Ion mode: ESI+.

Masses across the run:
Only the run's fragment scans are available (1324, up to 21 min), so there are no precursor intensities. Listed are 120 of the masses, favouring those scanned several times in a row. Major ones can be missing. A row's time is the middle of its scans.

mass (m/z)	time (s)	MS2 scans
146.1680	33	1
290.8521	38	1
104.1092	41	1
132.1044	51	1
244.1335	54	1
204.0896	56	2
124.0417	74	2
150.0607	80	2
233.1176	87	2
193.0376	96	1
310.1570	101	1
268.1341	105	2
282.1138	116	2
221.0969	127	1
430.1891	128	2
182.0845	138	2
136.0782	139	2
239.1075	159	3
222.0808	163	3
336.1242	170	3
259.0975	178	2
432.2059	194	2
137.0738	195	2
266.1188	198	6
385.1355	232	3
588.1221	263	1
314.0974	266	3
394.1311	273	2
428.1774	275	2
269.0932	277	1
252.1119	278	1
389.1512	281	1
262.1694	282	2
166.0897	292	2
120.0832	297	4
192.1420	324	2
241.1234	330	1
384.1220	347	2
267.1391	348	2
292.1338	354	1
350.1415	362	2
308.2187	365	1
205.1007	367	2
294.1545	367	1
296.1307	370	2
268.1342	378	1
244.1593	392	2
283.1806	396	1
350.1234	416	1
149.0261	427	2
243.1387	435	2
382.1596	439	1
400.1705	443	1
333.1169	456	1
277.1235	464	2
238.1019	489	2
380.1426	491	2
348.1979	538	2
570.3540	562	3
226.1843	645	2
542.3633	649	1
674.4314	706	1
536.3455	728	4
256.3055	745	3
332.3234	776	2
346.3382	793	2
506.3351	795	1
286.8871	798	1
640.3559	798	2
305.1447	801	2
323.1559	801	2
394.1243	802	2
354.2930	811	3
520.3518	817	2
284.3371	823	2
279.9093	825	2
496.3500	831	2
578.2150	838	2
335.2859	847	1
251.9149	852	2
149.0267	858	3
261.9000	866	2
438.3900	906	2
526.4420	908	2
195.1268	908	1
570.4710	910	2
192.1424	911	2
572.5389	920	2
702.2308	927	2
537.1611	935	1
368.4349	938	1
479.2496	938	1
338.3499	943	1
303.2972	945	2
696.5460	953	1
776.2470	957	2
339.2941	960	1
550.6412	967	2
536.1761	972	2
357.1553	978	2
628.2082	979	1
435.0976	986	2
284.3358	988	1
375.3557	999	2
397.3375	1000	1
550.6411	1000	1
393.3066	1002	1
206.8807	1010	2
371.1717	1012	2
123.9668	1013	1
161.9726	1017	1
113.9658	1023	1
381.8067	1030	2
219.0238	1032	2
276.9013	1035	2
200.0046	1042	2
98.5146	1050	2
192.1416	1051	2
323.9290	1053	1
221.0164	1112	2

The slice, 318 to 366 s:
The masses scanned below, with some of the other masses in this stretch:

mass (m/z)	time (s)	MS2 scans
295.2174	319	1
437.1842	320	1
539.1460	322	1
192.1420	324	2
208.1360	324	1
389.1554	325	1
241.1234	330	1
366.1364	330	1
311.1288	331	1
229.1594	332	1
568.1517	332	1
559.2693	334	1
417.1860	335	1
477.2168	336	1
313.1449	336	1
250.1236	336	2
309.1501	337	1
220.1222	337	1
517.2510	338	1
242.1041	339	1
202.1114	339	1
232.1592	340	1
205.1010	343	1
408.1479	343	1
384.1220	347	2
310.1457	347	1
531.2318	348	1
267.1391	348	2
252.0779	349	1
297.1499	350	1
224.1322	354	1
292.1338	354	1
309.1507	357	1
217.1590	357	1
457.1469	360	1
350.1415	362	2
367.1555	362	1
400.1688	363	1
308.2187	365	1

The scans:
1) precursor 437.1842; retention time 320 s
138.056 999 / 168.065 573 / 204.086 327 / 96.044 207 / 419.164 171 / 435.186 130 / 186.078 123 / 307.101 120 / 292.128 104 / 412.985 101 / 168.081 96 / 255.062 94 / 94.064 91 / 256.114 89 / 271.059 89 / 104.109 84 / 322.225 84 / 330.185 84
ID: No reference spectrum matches. Candidate ion formulas, none certain: C23H25N4O5+, score 0.21.

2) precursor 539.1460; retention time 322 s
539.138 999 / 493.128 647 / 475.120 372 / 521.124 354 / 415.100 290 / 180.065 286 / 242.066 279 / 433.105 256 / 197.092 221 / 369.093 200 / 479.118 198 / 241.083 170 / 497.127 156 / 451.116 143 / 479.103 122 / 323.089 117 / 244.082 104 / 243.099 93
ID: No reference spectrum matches. Formula: undetermined. Losses from the precursor: C2H2O to 497.127, C2H4O2 to 479.118.

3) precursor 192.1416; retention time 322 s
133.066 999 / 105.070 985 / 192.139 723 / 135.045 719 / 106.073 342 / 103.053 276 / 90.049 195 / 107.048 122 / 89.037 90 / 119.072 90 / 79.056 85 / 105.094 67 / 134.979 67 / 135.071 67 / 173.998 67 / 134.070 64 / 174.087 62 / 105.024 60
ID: Best ion formula, uncertain: C12H18NO+. A better scan would help confirm this. Confidence 0.81.
Peaks: 192.139 C12H18NO+ precursor; 133.066 C9H9O+ (C3H9N lost); 107.048 C7H7O+ (C5H11N lost); 105.070 C8H9+ (C4H9NO lost); 103.053 C8H7+ (C4H11NO lost); 79.056 C6H7+ (C6H11NO lost)

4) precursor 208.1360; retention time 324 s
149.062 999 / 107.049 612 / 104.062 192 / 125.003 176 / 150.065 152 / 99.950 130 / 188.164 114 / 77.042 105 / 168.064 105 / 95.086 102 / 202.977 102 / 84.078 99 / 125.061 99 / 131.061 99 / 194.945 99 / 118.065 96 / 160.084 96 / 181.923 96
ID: Best ion formula, uncertain: C12H18NO2+. Confidence 0.82.
Peaks: 149.062 C9H9O2+ (C3H9N lost); 125.061 C7H9O2+ (C5H9N lost); 118.065 C8H8N+ (C4H10O2 lost); 107.049 C7H7O+ (C5H11NO lost); 95.086 C7H11+ (C5H7NO2 lost)

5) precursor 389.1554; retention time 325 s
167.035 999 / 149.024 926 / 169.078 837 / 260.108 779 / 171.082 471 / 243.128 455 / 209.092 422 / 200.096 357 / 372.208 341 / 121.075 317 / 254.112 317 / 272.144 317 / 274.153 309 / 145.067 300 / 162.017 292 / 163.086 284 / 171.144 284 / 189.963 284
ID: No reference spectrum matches. Candidate ion formulas, none certain: C20H25N2O4S+, score 0.30. Losses from the precursor: C5H7NO3 to 260.108.

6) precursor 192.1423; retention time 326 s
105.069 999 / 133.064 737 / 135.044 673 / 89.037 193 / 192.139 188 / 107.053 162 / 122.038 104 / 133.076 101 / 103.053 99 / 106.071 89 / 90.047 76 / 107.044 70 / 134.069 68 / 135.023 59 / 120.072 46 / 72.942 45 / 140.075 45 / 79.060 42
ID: Best ion formula, uncertain: C12H18NO+. A better scan would help confirm this. Confidence 0.82.
Peaks: 192.139 C12H18NO+ precursor; 133.064 C9H9O+ (C3H9N lost); 105.069 C8H9+ (C4H9NO lost); 103.053 C8H7+ (C4H11NO lost); 89.037 C7H5+ (C5H13NO lost)

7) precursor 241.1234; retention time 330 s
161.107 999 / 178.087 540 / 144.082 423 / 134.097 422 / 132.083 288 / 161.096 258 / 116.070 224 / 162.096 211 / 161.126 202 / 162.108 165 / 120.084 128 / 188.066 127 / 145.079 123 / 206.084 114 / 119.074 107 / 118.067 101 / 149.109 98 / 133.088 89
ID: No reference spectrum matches. Formula: undetermined. Losses from the precursor: H2O + NH3 to 206.084.

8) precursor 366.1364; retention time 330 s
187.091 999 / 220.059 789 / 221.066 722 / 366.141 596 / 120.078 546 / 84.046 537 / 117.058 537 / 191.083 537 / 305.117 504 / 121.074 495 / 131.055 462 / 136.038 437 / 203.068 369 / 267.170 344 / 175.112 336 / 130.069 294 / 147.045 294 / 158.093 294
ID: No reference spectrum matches. Candidate ion formulas, none certain: C13H24N3O7S+, score 0.09. By mass alone: 84.046 C4H6NO+. Commonly read as 84.046 (glutamate or glutamine fragment), though other structures fit.

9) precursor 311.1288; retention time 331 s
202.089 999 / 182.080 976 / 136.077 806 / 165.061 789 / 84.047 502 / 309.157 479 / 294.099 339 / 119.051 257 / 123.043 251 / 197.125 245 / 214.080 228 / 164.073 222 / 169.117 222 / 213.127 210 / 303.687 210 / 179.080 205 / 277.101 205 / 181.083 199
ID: [M+H]+ of C14H18N2O6; probably Glutamyltyrosine, NC(CCC(=O)NC(Cc1ccc(O)cc1)C(=O)O)C(=O)O or a near isomer. Confidence 0.74.
Structure candidates for C14H18N2O6 [M+H]+, most likely first: Glutamyltyrosine, NC(CCC(=O)NC(Cc1ccc(O)cc1)C(=O)O)C(=O)O (44%); tyrosylglutamic acid, NC(Cc1ccc(O)cc1)C(=O)NC(CCC(=O)O)C(=O)O (5%); alpha-Glutamyl-Tyrosine, NC(CCC(=O)O)C(=O)NC(Cc1ccc(O)cc1)C(=O)O (5%); none of these (46%)
Peaks: 294.099 C14H16NO6+ (NH3 lost); 202.089 C12H12NO2+ (C2H7NO4 lost); 182.080 C9H12NO3+ (C5H7NO3 lost); 181.083 C5H13N2O5+ (C9H6O lost); 179.080 C9H11N2O2+ (C5H8O4 lost); 136.077 C8H10NO+ (C6H9NO5 lost); 123.043 C7H7O2+ (C7H12N2O4 lost); 119.051 C8H7O+ (C6H12N2O5 lost)

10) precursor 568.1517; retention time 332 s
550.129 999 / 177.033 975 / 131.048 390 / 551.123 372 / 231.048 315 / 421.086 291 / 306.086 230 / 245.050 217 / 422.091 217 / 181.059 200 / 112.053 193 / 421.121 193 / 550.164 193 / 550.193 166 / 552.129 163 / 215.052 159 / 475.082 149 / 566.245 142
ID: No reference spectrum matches. Formula: undetermined. Losses from the precursor: NH3 to 551.123, C6H10O4 to 422.091.

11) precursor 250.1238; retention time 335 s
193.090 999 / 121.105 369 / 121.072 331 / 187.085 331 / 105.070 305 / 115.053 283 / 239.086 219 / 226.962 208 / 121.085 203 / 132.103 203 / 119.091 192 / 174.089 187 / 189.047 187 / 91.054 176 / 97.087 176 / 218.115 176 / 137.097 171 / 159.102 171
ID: Best ion formula, uncertain: C12H16N3O3+. A better scan would help confirm this. Much of the strong signal is not assigned to this ion.

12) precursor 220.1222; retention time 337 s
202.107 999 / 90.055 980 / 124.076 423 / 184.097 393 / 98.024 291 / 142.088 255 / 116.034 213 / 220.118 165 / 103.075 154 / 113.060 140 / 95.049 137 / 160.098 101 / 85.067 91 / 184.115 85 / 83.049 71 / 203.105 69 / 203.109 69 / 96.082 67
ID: Tentatively pantothenic acid, CC(C)(CO)C(O)C(=O)NCCC(=O)O or a related isomer (C9H17NO5, [M+H]+). Confidence 0.54.
Structure candidates for C9H17NO5 [M+H]+, most likely first: pantothenic acid, CC(C)(CO)C(O)C(=O)NCCC(=O)O (26%); none of these (74%)
Peaks: 220.118 C9H18NO5+ precursor; 202.107 C9H16NO4+ (H2O lost); 184.097 C9H14NO3+ (2 H2O lost); 160.098 C7H14NO3+ (C2H4O2 lost); 142.088 C7H12NO2+ (C2H6O3 lost); 124.076 C7H10NO+; 116.034 C4H6NO3+ (C5H12O2 lost); 113.060 C6H9O2+ (C3H9NO3 lost); 103.075 C5H11O2+ (C4H7NO3 lost); 98.024 C4H4NO2+; 96.082 C6H10N+ (C3H8O5 lost); 95.049 C6H7O+; 90.055 C3H8NO2+ (C6H10O3 lost); 85.067 C5H9O+ (C4H9NO4 lost); 83.049 C5H7O+ (C4H11NO4 lost)

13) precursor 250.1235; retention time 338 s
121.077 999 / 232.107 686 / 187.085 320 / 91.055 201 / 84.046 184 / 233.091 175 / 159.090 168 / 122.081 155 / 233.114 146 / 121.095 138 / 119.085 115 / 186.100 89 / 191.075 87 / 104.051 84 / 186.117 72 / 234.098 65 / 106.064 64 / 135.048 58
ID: Best ion formula, uncertain: C12H16N3O3+. Confidence 0.79.
Peaks: 233.091 C12H13N2O3+ (NH3 lost); 232.107 C12H14N3O2+ (H2O lost); 187.085 C11H11N2O+ (CH5NO2 lost); 159.090 C10H11N2+ (C2H5NO3 lost); 121.077 C7H9N2+ (C5H7NO3 lost); 119.085 C9H11+ (C3H5N3O3 lost); 106.064 C7H8N+ (C5H8N2O3 lost); 104.051 C7H6N+ (C5H10N2O3 lost); 91.055 C7H7+ (C5H9N3O3 lost); 84.046 C4H6NO+ (C8H10N2O2 lost)

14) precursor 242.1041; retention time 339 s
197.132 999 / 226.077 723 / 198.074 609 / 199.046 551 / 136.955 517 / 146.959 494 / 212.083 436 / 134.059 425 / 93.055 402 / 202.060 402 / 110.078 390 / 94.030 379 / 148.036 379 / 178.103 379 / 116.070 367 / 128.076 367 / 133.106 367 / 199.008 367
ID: Comes out with scan 12, and together they fit one molecule, C9H17NO5, as [M+H]+ there and [M+Na]+ here. That would make the ion C9H17NNaO5+.

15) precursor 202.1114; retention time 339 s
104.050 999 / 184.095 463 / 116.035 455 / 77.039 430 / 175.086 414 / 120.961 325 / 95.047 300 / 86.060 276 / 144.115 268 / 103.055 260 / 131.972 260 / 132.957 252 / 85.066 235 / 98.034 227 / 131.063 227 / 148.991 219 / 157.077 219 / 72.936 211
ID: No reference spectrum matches. Formula: undetermined.

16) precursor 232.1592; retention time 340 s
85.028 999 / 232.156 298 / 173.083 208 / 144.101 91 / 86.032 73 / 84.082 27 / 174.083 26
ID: Ion formula C11H22NO4+; adduct and structure open. Confidence 1.00. Likely class: Fatty Acyls.
Peaks: 232.156 C11H22NO4+ precursor; 173.083 C8H13O4+ (C3H9N lost); 144.101 C7H14NO2+ (C4H8O2 lost); 85.028 C4H5O2+ (C7H17NO2 lost)

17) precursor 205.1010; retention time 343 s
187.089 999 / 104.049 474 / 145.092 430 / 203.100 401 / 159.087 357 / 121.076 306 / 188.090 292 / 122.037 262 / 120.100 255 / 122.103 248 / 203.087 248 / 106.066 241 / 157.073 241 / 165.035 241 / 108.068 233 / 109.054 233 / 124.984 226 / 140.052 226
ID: Best ion formula, uncertain: C11H13N2O2+. A better scan would help confirm this. Much of the strong signal is not assigned to this ion.

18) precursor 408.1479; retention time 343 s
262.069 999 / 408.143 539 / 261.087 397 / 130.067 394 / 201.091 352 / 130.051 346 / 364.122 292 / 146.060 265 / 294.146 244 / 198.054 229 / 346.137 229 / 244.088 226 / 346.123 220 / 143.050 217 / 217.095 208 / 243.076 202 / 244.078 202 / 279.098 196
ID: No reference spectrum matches. Candidate ion formulas, none certain: C15H26N3O8S+, score 0.09.

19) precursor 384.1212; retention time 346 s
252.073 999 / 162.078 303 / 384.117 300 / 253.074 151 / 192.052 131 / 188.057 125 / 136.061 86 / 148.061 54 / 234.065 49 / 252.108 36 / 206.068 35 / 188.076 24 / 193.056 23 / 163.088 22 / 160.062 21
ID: [M+H]+ of C14H17N5O8: S-N6-succinyladenosine, O=C(O)CC(Nc1ncnc2c1ncn2C1OC(CO)C(O)C1O)C(=O)O. Confidence 0.95. Likely class: Purine nucleosides.
Structure candidates for C14H17N5O8 [M+H]+, most likely first: S-N6-succinyladenosine, O=C(O)CC(Nc1ncnc2c1ncn2C1OC(CO)C(O)C1O)C(=O)O (95%); none of these (5%)
Peaks: 384.117 C14H18N5O8+ precursor; 252.073 C9H10N5O4+ from *n1cnc2c(NC(CC(=O)O)C(=O)O)ncnc21; 234.065 C9H8N5O3+ (C5H10O5 lost)

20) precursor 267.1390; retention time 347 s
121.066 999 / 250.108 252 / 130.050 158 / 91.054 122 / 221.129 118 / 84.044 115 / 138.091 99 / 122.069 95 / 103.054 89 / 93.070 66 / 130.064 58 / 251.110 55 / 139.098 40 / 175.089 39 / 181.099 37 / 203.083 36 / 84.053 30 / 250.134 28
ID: Best ion formula, uncertain: C13H19N2O4+. A better scan would help confirm this. Confidence 0.67.
Structure candidates for C13H18N2O4 [M+H]+, most likely first: gamma-glutamyltyramine, NC(CCC(=O)NCCc1ccc(O)cc1)C(=O)O (44%); none of these (56%)
Peaks: 250.108 C13H16NO4+ (NH3 lost); 221.129 C12H17N2O2+ (CH2O2 lost); 138.091 C8H12NO+ (C5H7NO3 lost); 130.064 C9H8N+ (C4H11NO4 lost); 130.050 C5H8NO3+ (C8H11NO lost); 121.066 C8H9O+ (C5H10N2O3 lost); 103.054 C8H7+ (C5H12N2O4 lost); 93.070 C7H9+ (C6H10N2O4 lost); 91.054 C7H7+ (C6H12N2O4 lost); 84.044 C4H6NO+ (C9H13NO3 lost)

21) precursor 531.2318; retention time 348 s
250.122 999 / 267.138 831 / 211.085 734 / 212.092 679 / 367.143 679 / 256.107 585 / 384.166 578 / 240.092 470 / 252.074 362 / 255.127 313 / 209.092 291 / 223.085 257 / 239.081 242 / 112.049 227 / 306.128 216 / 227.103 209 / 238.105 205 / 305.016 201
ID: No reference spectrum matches. Formula: undetermined. By mass alone: 112.049 C4H6N3O+.

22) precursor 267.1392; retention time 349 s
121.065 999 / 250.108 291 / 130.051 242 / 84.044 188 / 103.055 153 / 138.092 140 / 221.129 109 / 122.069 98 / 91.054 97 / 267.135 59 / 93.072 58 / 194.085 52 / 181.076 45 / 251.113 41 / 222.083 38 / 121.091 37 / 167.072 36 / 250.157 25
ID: C13H19N2O4+; most likely C13H18N2O4 as [M+H]+. No structure assigned. A better scan would help confirm this. Confidence 0.72.
Structure candidates for C13H18N2O4 [M+H]+, most likely first: gamma-glutamyltyramine, NC(CCC(=O)NCCc1ccc(O)cc1)C(=O)O (50%); none of these (50%)
Peaks: 267.135 C13H19N2O4+ precursor; 250.108 C13H16NO4+ (NH3 lost); 221.129 C12H17N2O2+ (CH2O2 lost); 181.076 C12H9N2+; 138.092 C8H12NO+ (C5H7NO3 lost); 130.051 C5H8NO3+ (C8H11NO lost); 121.065 C8H9O+ (C5H10N2O3 lost); 103.055 C8H7+ (C5H12N2O4 lost); 93.072 C7H9+ (C6H10N2O4 lost); 91.054 C7H7+ (C6H12N2O4 lost); 84.044 C4H6NO+ (C9H13NO3 lost)

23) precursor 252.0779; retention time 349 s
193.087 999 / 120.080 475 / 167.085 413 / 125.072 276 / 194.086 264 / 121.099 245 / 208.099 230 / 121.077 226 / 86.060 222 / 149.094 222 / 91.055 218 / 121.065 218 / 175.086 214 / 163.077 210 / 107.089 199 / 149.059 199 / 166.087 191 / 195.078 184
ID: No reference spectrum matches. Formula: undetermined. By mass alone: 86.060 C4H8NO+.

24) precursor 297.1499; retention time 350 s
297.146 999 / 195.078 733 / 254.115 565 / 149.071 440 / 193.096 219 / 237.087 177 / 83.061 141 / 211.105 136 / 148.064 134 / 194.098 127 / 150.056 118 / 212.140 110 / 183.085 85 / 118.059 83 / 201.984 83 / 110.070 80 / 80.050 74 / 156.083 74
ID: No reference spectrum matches. Formula: undetermined. By mass alone: 83.061 C4H7N2+.

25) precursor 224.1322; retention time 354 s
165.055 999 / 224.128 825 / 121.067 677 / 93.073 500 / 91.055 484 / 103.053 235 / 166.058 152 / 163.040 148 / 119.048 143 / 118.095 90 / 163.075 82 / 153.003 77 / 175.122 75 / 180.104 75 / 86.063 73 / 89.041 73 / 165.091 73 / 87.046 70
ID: Best ion formula, uncertain: C12H18NO3+. Confidence 0.53.
Peaks: 224.128 C12H18NO3+ precursor; 180.104 C10H14NO2+ (C2H4O lost); 165.091 C10H13O2+ (C2H5NO lost); 165.055 C9H9O3+ (C3H9N lost); 163.075 C10H11O2+ (C2H7NO lost); 121.067 C8H9O+ (C4H9NO2 lost); 119.048 C8H7O+ (C4H11NO2 lost); 103.053 C8H7+ (C4H11NO3 lost); 91.055 C7H7+ (C5H11NO3 lost); 87.046 C4H7O2+ (C8H11NO lost)

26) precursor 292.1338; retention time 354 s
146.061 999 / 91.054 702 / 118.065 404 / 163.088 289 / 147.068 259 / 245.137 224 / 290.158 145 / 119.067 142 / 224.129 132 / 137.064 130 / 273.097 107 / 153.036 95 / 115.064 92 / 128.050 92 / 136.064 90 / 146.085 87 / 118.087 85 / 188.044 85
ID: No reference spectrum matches. Candidate ion formulas, none certain: C12H23NO5P+, score 0.78. If right, neutral C12H22NO5P, [M+H]+. Assuming C12H23NO5P+: assigned ions: 146.061 C9H8NO+, 128.050 C9H6N+, 118.087 C5H12NO2+, 118.065 C8H8N+, 91.054 C7H7+. Losses from the precursor: C5H7NO3 to 163.088.

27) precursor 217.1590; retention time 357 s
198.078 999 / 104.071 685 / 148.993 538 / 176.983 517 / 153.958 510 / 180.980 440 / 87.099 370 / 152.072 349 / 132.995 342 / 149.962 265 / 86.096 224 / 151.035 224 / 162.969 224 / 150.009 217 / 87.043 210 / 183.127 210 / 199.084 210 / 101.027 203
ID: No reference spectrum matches. Formula: undetermined.

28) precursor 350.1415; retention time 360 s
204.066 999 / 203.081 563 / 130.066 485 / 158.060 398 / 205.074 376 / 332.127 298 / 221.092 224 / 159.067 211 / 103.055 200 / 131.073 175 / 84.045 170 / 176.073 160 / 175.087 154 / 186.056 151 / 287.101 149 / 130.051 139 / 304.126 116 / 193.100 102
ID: Best ion formula, uncertain: C16H20N3O6+. A better scan would help confirm this. Confidence 0.63.
Peaks: 332.127 C16H18N3O5+ (H2O lost); 287.101 C15H15N2O4+ (CH5NO2 lost); 221.092 C11H13N2O3+ (C5H7NO3 lost); 204.066 C11H10NO3+ (C5H10N2O3 lost); 203.081 C11H11N2O2+ (C5H9NO4 lost); 193.100 C15H13+ (CH7N3O6 lost); 186.056 C11H8NO2+ (C5H12N2O4 lost); 175.087 C10H11N2O+ (C6H9NO5 lost); 158.060 C10H8NO+ (C6H12N2O5 lost); 130.066 C9H8N+; 130.051 C5H8NO3+; 103.055 C8H7+; 84.045 C4H6NO+

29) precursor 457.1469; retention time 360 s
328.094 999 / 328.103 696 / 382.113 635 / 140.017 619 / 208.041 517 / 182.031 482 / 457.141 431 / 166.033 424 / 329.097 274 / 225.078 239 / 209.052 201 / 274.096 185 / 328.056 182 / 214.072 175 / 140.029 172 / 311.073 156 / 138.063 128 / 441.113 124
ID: Best ion formula, uncertain: C18H25N4O8S+. A better scan would help confirm this. Confidence 0.71.
Structure candidates for C18H24N4O8S [M+H]+, most likely first: acetaminophen glutathione conjugate, CC(=O)Nc1ccc(O)c(SCC(NC(=O)CCC(N)C(=O)O)C(=O)NCC(=O)O)c1 (27%); NC(CCC(=O)NC(CSc1c(O)c(O)cc2c1CCN2)C(=O)NCC(=O)O)C(=O)O (3%); none of these (70%)
Peaks: 457.141 C18H25N4O8S+ precursor; 441.113 C17H21N4O8S+ (CH4 lost); 328.056 C15H10N3O6+; 214.072 C9H12NO5+; 209.052 C4H9N4O6+; 182.031 C4H8NO7+; 166.033 C8H8NOS+; 140.017 C6H6NOS+

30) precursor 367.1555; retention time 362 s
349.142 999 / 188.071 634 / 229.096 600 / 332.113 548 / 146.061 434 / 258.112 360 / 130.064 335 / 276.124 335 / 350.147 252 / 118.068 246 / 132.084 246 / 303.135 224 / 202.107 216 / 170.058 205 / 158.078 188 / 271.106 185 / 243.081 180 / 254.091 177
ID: Tentatively 1-beta-D-Glucopyranosyl-L-tryptophan, NC(Cc1cn(C2OC(CO)C(O)C(O)C2O)c2ccccc12)C(=O)O or a related isomer (C17H22N2O7, [M+H]+). Confidence 0.58.
Structure candidates for C17H22N2O7 [M+H]+, most likely first: 1-beta-D-Glucopyranosyl-L-tryptophan, NC(Cc1cn(C2OC(CO)C(O)C(O)C2O)c2ccccc12)C(=O)O (45%); none of these (55%)
Peaks: 349.142 C17H21N2O6+ (H2O lost); 332.113 C17H18NO6+ (H2O + NH3 lost); 303.135 C16H19N2O4+ (CH2O2 + H2O lost); 276.124 C15H18NO4+ (C2H5NO3 lost); 271.106 C15H15N2O3+; 258.112 C15H16NO3+ (C2H7NO4 lost); 229.096 C13H13N2O2+ (C4H10O5 lost); 202.107 C9H16NO4+ (C8H7NO3 lost); 188.071 C11H10NO2+ (C6H13NO5 lost); 146.061 C9H8NO+; 130.064 C9H8N+

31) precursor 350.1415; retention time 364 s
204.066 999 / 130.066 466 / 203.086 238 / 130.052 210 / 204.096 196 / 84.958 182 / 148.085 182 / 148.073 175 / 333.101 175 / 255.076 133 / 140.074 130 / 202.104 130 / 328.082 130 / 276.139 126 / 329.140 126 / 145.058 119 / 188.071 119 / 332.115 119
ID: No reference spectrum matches. Formula: undetermined. Losses from the precursor: C2H2O3 to 276.139.

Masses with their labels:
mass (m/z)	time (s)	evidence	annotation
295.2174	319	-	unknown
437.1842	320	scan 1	unknown
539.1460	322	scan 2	unknown
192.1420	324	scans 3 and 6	tentatively C12H18NO+
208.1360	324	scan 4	tentatively C12H18NO2+
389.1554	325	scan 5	unknown
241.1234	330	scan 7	unknown
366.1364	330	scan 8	unknown
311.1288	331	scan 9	likely Glutamyltyrosine or an isomer, C14H18N2O6 [M+H]+
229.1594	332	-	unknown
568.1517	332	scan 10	unknown
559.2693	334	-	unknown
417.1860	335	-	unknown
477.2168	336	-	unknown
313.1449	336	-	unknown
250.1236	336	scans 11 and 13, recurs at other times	tentatively C12H16N3O3+ (the spectrum may be mixed) (perhaps background, or a peak's tail)
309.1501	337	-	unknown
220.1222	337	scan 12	tentatively pantothenic acid or an isomer, C9H17NO5 [M+H]+
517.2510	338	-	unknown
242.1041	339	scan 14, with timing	probably [M+Na]+ of the molecule that gives 220.1222 (tentatively pantothenic acid or an isomer)
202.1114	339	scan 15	unknown
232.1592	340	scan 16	C11H22NO4+
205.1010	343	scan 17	tentatively C11H13N2O2+ (the spectrum may be mixed)
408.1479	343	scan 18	unknown
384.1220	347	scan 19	S-N6-succinyladenosine, C14H17N5O8 [M+H]+
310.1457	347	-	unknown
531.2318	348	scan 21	unknown
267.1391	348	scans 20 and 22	probably C13H18N2O4 [M+H]+
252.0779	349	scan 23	unknown
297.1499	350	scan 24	unknown
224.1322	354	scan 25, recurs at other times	tentatively C12H18NO3+ (perhaps background, or a peak's tail)
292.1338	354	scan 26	unknown
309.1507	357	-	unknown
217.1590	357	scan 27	unknown
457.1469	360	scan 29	tentatively C18H25N4O8S+
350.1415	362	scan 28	tentatively C16H20N3O6+
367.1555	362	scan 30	tentatively 1-beta-D-Glucopyranosyl-L-tryptophan or an isomer, C17H22N2O7 [M+H]+
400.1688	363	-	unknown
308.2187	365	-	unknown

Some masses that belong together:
- At 337 s, 2 masses probably come from one molecule, tentatively pantothenic acid or an isomer (C9H17NO5): 220.1222 [M+H]+ and 242.1041 [M+Na]+.